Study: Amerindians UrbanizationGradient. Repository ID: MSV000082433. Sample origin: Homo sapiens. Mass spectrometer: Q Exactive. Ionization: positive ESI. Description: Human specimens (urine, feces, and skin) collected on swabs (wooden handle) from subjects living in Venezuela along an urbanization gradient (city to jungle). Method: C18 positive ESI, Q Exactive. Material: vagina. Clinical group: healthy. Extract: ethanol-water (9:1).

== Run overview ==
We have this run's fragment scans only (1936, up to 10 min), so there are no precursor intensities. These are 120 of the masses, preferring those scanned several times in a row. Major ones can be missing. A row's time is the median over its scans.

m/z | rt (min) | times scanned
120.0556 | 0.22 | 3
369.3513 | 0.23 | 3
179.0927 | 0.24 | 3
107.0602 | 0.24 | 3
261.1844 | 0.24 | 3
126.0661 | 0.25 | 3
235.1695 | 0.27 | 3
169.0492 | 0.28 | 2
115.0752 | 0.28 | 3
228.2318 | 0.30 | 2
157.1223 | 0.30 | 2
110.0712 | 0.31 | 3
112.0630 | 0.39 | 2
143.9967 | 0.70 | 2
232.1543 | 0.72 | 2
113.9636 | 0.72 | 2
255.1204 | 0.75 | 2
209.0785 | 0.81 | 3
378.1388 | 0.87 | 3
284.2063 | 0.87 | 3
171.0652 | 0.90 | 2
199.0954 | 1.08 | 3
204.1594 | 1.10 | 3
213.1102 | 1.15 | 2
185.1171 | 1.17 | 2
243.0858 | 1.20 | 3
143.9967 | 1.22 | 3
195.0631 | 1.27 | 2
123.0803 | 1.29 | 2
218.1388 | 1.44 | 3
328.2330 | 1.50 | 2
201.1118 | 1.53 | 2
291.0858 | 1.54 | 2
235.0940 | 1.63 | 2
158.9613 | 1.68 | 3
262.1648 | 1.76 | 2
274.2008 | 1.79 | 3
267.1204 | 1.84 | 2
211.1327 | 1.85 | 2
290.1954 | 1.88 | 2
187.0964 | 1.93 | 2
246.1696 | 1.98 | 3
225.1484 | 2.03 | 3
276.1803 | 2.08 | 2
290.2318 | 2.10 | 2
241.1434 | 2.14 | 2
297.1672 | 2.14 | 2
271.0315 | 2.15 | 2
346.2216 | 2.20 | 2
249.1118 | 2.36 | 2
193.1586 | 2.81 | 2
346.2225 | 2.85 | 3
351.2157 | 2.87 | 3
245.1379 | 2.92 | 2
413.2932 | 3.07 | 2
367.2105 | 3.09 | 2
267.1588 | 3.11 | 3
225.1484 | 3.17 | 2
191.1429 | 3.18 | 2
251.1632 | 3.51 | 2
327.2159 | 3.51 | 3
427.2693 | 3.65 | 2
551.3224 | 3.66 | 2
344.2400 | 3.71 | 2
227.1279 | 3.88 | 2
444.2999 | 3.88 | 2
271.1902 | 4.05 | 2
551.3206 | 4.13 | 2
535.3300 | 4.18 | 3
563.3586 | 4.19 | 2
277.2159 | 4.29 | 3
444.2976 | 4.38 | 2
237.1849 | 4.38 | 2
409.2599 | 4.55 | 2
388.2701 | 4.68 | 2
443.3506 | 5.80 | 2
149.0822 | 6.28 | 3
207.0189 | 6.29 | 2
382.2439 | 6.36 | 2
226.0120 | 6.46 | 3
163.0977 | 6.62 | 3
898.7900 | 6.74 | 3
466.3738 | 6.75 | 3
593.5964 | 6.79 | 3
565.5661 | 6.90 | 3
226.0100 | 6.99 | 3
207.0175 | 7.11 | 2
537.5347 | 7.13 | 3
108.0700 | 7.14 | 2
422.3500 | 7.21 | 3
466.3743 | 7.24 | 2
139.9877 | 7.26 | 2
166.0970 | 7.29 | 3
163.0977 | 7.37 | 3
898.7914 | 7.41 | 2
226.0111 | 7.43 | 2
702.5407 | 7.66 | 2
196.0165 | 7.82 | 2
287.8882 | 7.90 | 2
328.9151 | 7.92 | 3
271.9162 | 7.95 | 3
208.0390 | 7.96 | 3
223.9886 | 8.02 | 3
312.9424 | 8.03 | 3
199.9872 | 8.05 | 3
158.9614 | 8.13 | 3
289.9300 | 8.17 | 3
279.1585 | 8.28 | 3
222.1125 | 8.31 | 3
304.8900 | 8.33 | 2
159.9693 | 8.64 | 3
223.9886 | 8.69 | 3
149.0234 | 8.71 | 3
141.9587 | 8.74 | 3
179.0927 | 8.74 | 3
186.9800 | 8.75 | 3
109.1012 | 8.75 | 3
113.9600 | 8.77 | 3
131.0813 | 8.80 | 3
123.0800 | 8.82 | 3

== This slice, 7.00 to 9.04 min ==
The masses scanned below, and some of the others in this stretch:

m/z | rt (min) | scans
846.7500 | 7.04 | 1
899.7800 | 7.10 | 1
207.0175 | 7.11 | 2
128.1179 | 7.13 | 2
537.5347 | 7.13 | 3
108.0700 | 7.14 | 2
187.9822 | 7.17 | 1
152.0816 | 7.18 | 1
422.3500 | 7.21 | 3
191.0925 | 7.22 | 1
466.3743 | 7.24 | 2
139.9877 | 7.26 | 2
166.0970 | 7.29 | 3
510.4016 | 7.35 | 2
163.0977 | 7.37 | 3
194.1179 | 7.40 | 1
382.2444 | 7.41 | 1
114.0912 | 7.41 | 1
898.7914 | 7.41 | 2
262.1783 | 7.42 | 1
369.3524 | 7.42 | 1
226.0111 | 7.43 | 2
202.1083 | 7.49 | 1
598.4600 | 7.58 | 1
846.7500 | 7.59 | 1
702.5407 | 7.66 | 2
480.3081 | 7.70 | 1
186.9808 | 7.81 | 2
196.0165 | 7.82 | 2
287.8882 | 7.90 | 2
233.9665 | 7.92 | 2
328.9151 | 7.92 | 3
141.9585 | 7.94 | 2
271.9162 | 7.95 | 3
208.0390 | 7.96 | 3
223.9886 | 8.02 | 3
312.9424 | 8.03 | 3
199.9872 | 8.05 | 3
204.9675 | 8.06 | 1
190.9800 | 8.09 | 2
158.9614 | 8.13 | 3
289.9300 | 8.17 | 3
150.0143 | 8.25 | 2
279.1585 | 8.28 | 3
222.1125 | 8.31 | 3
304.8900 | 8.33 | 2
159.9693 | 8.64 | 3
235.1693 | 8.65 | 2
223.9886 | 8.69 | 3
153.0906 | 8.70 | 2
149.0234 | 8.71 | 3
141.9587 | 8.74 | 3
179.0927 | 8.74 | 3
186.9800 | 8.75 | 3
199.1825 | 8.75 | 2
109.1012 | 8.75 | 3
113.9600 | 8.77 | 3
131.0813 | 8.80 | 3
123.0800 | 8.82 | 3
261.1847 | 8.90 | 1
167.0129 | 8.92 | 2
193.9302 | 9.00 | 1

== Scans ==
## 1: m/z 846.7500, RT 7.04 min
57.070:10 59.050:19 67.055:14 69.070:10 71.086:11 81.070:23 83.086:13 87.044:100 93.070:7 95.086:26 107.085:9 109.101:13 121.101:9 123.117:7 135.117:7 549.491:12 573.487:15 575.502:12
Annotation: Ion formula probably C53H100NO6+.
Peak assignments:
- 575.502 = C37H67O4+
- 573.487 = C37H65O4+
- 549.491 = C35H65O4+
- 135.117 = C10H15+
- 123.117 = C9H15+
- 109.101 = C8H13+
- 107.085 = C8H11+
- 95.086 = C7H11+
- 93.070 = C7H9+
- 87.044 = C4H7O2+
- 83.086 = C6H11+
- 81.070 = C6H9+
- 71.086 = C5H11+
- 69.070 = C5H9+
- 67.055 = C5H7+
- 59.050 = C3H7O+
- 57.070 = C4H9+

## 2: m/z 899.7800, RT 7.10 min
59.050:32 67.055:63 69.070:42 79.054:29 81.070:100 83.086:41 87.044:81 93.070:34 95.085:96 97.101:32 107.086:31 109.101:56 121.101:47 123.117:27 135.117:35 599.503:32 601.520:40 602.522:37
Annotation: Fragments with one fitting formula: 135.117 C10H15+, 123.117 C9H15+, 109.101 C8H13+, 107.086 C8H11+, 97.101 C7H13+, 95.085 C7H11+, 93.070 C7H9+, 87.044 C4H7O2+, 83.086 C6H11+, 81.070 C6H9+, 79.054 C6H7+, 69.070 C5H9+, 67.055 C5H7+, 59.050 C3H7O+.

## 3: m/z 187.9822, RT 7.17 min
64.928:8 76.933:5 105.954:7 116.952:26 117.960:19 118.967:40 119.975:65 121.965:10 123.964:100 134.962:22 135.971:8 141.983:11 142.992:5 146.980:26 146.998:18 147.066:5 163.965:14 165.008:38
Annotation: Likely inorganic or metal-containing ion. Confidence 0.80.

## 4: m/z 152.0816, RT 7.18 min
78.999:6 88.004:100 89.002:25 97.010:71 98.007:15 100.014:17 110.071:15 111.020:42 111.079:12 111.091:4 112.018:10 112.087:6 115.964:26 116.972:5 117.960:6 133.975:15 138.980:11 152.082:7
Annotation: Ion formula probably C7H10N3O+. The call may need more than this one scan. Much of the strong signal is not assigned to this ion.

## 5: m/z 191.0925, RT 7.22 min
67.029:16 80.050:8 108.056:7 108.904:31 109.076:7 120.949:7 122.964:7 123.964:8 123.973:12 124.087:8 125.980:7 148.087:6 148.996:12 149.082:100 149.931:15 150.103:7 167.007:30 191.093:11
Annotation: C9H11N4O+; most likely C9H10N4O as [M+H]+. No structure assigned. Confidence 0.82.
Peak assignments:
- 191.093 = C9H11N4O+ precursor
- 149.082 = C7H9N4+ (C2H2O lost)
- 148.087 = C8H10N3+ (HNCO lost)
- 124.087 = C6H10N3+ (C3HNO lost)
- 109.076 = C6H9N2+ (C3H2N2O lost)
- 108.056 = C5H6N3+ (C4H5NO lost)
- 80.050 = C5H6N+
- 67.029 = C3H3N2+

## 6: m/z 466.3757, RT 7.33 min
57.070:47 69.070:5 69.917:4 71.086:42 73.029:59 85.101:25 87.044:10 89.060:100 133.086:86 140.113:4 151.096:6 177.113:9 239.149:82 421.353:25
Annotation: C24H52NO7+; most likely C24H48O7 as [M+NH4]+. No structure assigned. Confidence 0.90.
Possible structures for C24H48O7 [M+NH4]+ (probability):
- CCCCCCCCCCCCCC(=O)OCCOCCOCCOCCOCCO: 0.07
- CCCCCCCCCCCCCOCCOCCOCCOCCOCCOC=O (in silico): 0.07
- CCCCCCCCCCCCOCCOCCOCCOCCOCCOC(C)=O: 0.04
- not listed: 0.82
Peak assignments:
- 421.353 = C23H49O6+ (CH3NO lost)
- 239.149 = C10H23O6+
- 151.096 = C6H15O4+
- 87.044 = C4H7O2+
- 85.101 = C6H13+
- 73.029 = C3H5O2+
- 71.086 = C5H11+
- 69.070 = C5H9+
- 57.070 = C4H9+

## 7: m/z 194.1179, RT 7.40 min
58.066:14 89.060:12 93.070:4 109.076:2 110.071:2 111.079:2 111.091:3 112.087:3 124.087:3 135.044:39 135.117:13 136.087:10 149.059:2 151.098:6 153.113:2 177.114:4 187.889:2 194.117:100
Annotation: The ion is C11H16NO2+. Confidence 0.99.
Possible structures (probability):
- (3-carboxyphenyl)methyl-trimethylazanium, C[N+](C)(C)Cc1cccc(C(=O)O)c1 as [M]+: 0.22
- (4-carboxyphenyl)methyl-trimethylazanium, C[N+](C)(C)Cc1ccc(C(=O)O)cc1 as [M]+: 0.17
- 1,3-Benzodioxolylbutanamine, CCC(N)Cc1ccc2c(c1)OCO2 as [M+H]+: 0.11
- C[N+](C)(C)CC(=O)c1ccc(O)cc1 as [M]+ (in silico): 0.03
- not listed: 0.47
Peak assignments:
- 194.117 = C11H16NO2+ precursor
- 149.059 = C9H9O2+ (C2H7N lost)
- 135.117 = C10H15+ (CHNO2 lost)
- 135.044 = C8H7O2+ (C3H9N lost)
- 111.079 = C7H11O+ (C4H5NO lost)
- 93.070 = C7H9+
- 58.066 = C3H8N+

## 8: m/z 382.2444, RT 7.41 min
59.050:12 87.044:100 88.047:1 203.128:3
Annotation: C17H36NO8+; most likely C17H32O8 as [M+NH4]+. No structure assigned. Confidence 0.97.
Peak assignments:
- 87.044 = C4H7O2+
- 59.050 = C3H7O+

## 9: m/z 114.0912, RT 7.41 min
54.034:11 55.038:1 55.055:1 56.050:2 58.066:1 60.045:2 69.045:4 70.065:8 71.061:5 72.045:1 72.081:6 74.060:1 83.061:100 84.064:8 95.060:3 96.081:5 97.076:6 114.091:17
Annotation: The ion is C6H12NO+. Much of the strong signal is not assigned to this ion.

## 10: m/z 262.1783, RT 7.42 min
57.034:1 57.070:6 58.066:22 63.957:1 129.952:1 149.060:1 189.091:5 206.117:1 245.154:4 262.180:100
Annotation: The ion is C16H24NO2+. Confidence 1.00.
Peak assignments:
- 262.180 = C16H24NO2+ precursor
- 245.154 = C16H21O2+ (NH3 lost)
- 206.117 = C12H16NO2+ (C4H8 lost)
- 189.091 = C12H13O2+ (C4H11N lost)
- 149.060 = C9H9O2+
- 58.066 = C3H8N+
- 57.070 = C4H9+
- 57.034 = C3H5O+

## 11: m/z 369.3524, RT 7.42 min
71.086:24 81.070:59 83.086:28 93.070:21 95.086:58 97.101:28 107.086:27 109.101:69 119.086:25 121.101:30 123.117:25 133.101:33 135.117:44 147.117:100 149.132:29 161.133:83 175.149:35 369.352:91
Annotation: The ion is C27H45+. Confidence 1.00.
Peak assignments:
- 369.352 = C27H45+ precursor
- 175.149 = C13H19+
- 161.133 = C12H17+
- 149.132 = C11H17+
- 147.117 = C11H15+
- 135.117 = C10H15+
- 123.117 = C9H15+
- 119.086 = C9H11+
- 109.101 = C8H13+
- 107.086 = C8H11+
- 97.101 = C7H13+
- 95.086 = C7H11+
- 93.070 = C7H9+
- 83.086 = C6H11+
- 81.070 = C6H9+
- 71.086 = C5H11+

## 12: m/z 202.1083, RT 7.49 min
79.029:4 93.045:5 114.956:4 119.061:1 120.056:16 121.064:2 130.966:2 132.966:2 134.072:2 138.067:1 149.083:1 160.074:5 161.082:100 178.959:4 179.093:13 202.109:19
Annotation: The ion is C10H12N5+. Confidence 1.00.
Peak assignments:
- 202.109 = C10H12N5+ precursor
- 161.082 = C8H9N4+ (C2H3N lost)
- 120.056 = C6H6N3+ (C4H6N2 lost)
- 93.045 = C5H5N2+
- 79.029 = C4H3N2+

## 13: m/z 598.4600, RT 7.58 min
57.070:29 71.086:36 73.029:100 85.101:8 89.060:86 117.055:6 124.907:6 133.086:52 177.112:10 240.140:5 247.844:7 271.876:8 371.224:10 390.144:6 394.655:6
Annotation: Fragments with one fitting formula: 117.055 C5H9O3+, 89.060 C4H9O2+, 85.101 C6H13+, 73.029 C3H5O2+, 71.086 C5H11+, 57.070 C4H9+.

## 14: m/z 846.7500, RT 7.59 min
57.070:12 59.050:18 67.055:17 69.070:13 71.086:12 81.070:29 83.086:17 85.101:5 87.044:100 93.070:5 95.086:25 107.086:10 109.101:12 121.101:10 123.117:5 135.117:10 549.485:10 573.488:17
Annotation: C53H100NO6+; most likely C53H96O6 as [M+NH4]+. No structure assigned. This scan alone may not settle the call. Confidence 0.86.
Peak assignments:
- 573.488 = C37H65O4+
- 549.485 = C35H65O4+
- 135.117 = C10H15+
- 123.117 = C9H15+
- 109.101 = C8H13+
- 107.086 = C8H11+
- 95.086 = C7H11+
- 93.070 = C7H9+
- 87.044 = C4H7O2+
- 85.101 = C6H13+
- 83.086 = C6H11+
- 81.070 = C6H9+
- 71.086 = C5H11+
- 69.070 = C5H9+
- 67.055 = C5H7+
- 59.050 = C3H7O+
- 57.070 = C4H9+

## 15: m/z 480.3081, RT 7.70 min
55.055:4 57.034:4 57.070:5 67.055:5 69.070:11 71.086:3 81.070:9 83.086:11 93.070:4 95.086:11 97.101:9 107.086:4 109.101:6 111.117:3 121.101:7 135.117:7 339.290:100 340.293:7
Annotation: Level 3: LPE 18:1 | C23H46NO7P | [M+H]+.
Peak assignments:
- 339.290 = C21H39O3+
- 135.117 = C10H15+
- 109.101 = C8H13+
- 97.101 = C7H13+
- 95.086 = C7H11+
- 83.086 = C6H11+
- 81.070 = C6H9+
- 69.070 = C5H9+
- 67.055 = C5H7+
- 57.070 = C4H9+
- 57.034 = C3H5O+

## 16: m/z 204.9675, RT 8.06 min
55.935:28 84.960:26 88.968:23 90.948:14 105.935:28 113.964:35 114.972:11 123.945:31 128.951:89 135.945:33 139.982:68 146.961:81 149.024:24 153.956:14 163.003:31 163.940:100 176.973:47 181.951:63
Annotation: Likely inorganic or metal-containing ion. Confidence 0.80.

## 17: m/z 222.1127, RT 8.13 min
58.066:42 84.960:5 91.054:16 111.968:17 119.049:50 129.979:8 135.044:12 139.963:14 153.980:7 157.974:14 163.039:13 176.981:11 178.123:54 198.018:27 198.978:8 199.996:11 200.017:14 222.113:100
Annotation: The ion is C12H16NO3+. Confidence 1.00.
Possible structures for C12H16NO3 [M]+ (probability):
- C[N+](C)(C)CC(=O)c1ccc(C(=O)O)cc1 (in silico): 0.10
- C[N+](C)(C)C(C(=O)O)C(=O)c1ccccc1 (in silico): 0.10
- not listed: 0.80
Peak assignments:
- 222.113 = C12H16NO3+ precursor
- 178.123 = C11H16NO+ (CO2 lost)
- 163.039 = C9H7O3+ (C3H9N lost)
- 135.044 = C8H7O2+ (C4H9NO lost)
- 119.049 = C8H7O+
- 91.054 = C7H7+
- 58.066 = C3H8N+

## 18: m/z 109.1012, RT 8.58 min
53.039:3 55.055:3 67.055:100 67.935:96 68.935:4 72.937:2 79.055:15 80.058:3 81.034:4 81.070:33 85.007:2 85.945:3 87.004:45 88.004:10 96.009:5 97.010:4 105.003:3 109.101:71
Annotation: The ion is C8H13+. Confidence 0.98.
Possible structures for C8H12 [M+H]+ (probability):
- 4-Vinylcyclohexene, C=CC1CC=CCC1: 0.06
- 1,3-Octadiene, C1=CCCCCC=C1: 0.04
- not listed: 0.90
Peak assignments:
- 109.101 = C8H13+ precursor
- 81.070 = C6H9+ (C2H4 lost)
- 79.055 = C6H7+ (C2H6 lost)
- 67.055 = C5H7+ (C3H6 lost)

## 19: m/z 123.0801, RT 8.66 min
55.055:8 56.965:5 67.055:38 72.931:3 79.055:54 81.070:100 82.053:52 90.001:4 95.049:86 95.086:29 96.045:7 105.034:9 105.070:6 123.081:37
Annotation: The ion is C8H11O+. Confidence 0.98.
Peak assignments:
- 105.070 = C8H9+ (H2O lost)
- 95.086 = C7H11+ (CO lost)
- 95.049 = C6H7O+ (C2H4 lost)
- 81.070 = C6H9+ (C2H2O lost)
- 79.055 = C6H7+ (C2H4O lost)
- 67.055 = C5H7+ (C3H4O lost)
- 55.055 = C4H7+ (C4H4O lost)

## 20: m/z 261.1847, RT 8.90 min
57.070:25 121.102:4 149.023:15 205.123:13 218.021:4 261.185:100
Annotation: The ion is C17H25O2+. Confidence 0.93.
Possible structures for C17H24O2 [M+H]+ (probability):
- 4,6-ditert-butyl-7-hydroxy-2,3-dihydroinden-1-one, CC(C)(C)c1cc(C(C)(C)C)c2c(c1O)C(=O)CC2: 0.06
- 3-(2,5-ditert-butyl-4-hydroxyphenyl)prop-2-enal, CC(C)(C)c1cc(C=CC=O)c(C(C)(C)C)cc1O: 0.04
- not listed: 0.90
Peak assignments:
- 261.185 = C17H25O2+ precursor
- 205.123 = C13H17O2+ (C4H8 lost)
- 57.070 = C4H9+

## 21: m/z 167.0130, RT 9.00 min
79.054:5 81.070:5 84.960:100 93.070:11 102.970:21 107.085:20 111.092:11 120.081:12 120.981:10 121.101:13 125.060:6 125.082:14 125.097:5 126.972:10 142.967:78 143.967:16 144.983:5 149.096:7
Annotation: Likely inorganic or metal-containing ion. This scan alone may not settle the call. Confidence 0.78.

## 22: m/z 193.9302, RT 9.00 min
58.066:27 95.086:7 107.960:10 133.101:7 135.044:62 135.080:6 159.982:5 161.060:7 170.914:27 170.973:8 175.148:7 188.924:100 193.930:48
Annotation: Likely inorganic or metal-containing ion. This scan alone may not settle the call. Confidence 0.78.

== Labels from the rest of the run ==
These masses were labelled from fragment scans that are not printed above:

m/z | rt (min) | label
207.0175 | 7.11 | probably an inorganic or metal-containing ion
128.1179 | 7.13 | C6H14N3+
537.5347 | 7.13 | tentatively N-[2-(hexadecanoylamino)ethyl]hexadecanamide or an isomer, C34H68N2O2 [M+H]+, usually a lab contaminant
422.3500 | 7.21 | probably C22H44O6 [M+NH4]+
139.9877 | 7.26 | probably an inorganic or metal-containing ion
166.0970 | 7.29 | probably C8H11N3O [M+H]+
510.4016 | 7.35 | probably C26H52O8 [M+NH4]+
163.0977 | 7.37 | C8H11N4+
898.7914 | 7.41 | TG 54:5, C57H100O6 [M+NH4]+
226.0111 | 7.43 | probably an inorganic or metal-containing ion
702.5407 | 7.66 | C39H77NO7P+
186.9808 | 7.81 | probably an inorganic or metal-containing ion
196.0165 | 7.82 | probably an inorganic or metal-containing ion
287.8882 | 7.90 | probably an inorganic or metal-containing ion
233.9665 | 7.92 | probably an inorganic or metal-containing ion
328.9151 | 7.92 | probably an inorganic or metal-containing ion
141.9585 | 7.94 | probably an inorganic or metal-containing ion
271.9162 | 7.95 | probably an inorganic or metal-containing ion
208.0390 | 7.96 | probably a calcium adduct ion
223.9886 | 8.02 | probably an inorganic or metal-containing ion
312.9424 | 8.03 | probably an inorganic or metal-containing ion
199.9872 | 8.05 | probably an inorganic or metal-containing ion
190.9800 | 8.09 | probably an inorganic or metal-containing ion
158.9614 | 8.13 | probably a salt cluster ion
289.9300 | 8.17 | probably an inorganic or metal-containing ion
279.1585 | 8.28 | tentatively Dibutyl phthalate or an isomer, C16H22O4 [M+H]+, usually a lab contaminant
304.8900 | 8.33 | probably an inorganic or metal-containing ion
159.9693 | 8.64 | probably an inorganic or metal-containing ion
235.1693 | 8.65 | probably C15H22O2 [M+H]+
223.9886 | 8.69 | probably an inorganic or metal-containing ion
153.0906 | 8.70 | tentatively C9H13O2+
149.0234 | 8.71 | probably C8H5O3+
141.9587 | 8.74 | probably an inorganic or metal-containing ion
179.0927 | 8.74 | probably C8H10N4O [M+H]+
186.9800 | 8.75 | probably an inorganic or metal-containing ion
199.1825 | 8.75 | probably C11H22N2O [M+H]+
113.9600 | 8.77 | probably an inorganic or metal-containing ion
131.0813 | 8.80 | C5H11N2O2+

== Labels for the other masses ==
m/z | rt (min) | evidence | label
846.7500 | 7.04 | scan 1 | tentatively C53H100NO6+
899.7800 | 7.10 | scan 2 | not assigned
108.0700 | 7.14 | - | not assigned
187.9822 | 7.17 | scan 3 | probably an inorganic or metal-containing ion
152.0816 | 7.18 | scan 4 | tentatively C7H10N3O+ (the spectrum may be mixed)
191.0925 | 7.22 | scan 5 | probably C9H10N4O [M+H]+
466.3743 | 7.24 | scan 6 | probably C24H48O7 [M+NH4]+
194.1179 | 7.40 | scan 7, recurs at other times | C11H16NO2+ (perhaps background, or a peak's tail)
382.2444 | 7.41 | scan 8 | probably C17H32O8 [M+NH4]+
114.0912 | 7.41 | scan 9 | probably C6H12NO+ (the spectrum may be mixed)
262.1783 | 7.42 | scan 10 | C16H24NO2+
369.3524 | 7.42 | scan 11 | C27H45+
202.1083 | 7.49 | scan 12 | C10H12N5+
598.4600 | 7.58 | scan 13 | not assigned
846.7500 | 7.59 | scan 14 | probably C53H96O6 [M+NH4]+
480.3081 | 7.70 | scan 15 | LPE 18:1, C23H46NO7P [M+H]+
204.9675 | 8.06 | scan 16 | probably an inorganic or metal-containing ion
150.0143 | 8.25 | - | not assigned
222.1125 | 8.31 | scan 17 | C12H16NO3+
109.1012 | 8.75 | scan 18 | C8H13+
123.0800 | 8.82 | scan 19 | C8H11O+
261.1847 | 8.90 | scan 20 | C17H25O2+
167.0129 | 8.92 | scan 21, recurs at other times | probably an inorganic or metal-containing ion (perhaps background, or a peak's tail)
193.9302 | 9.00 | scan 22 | probably an inorganic or metal-containing ion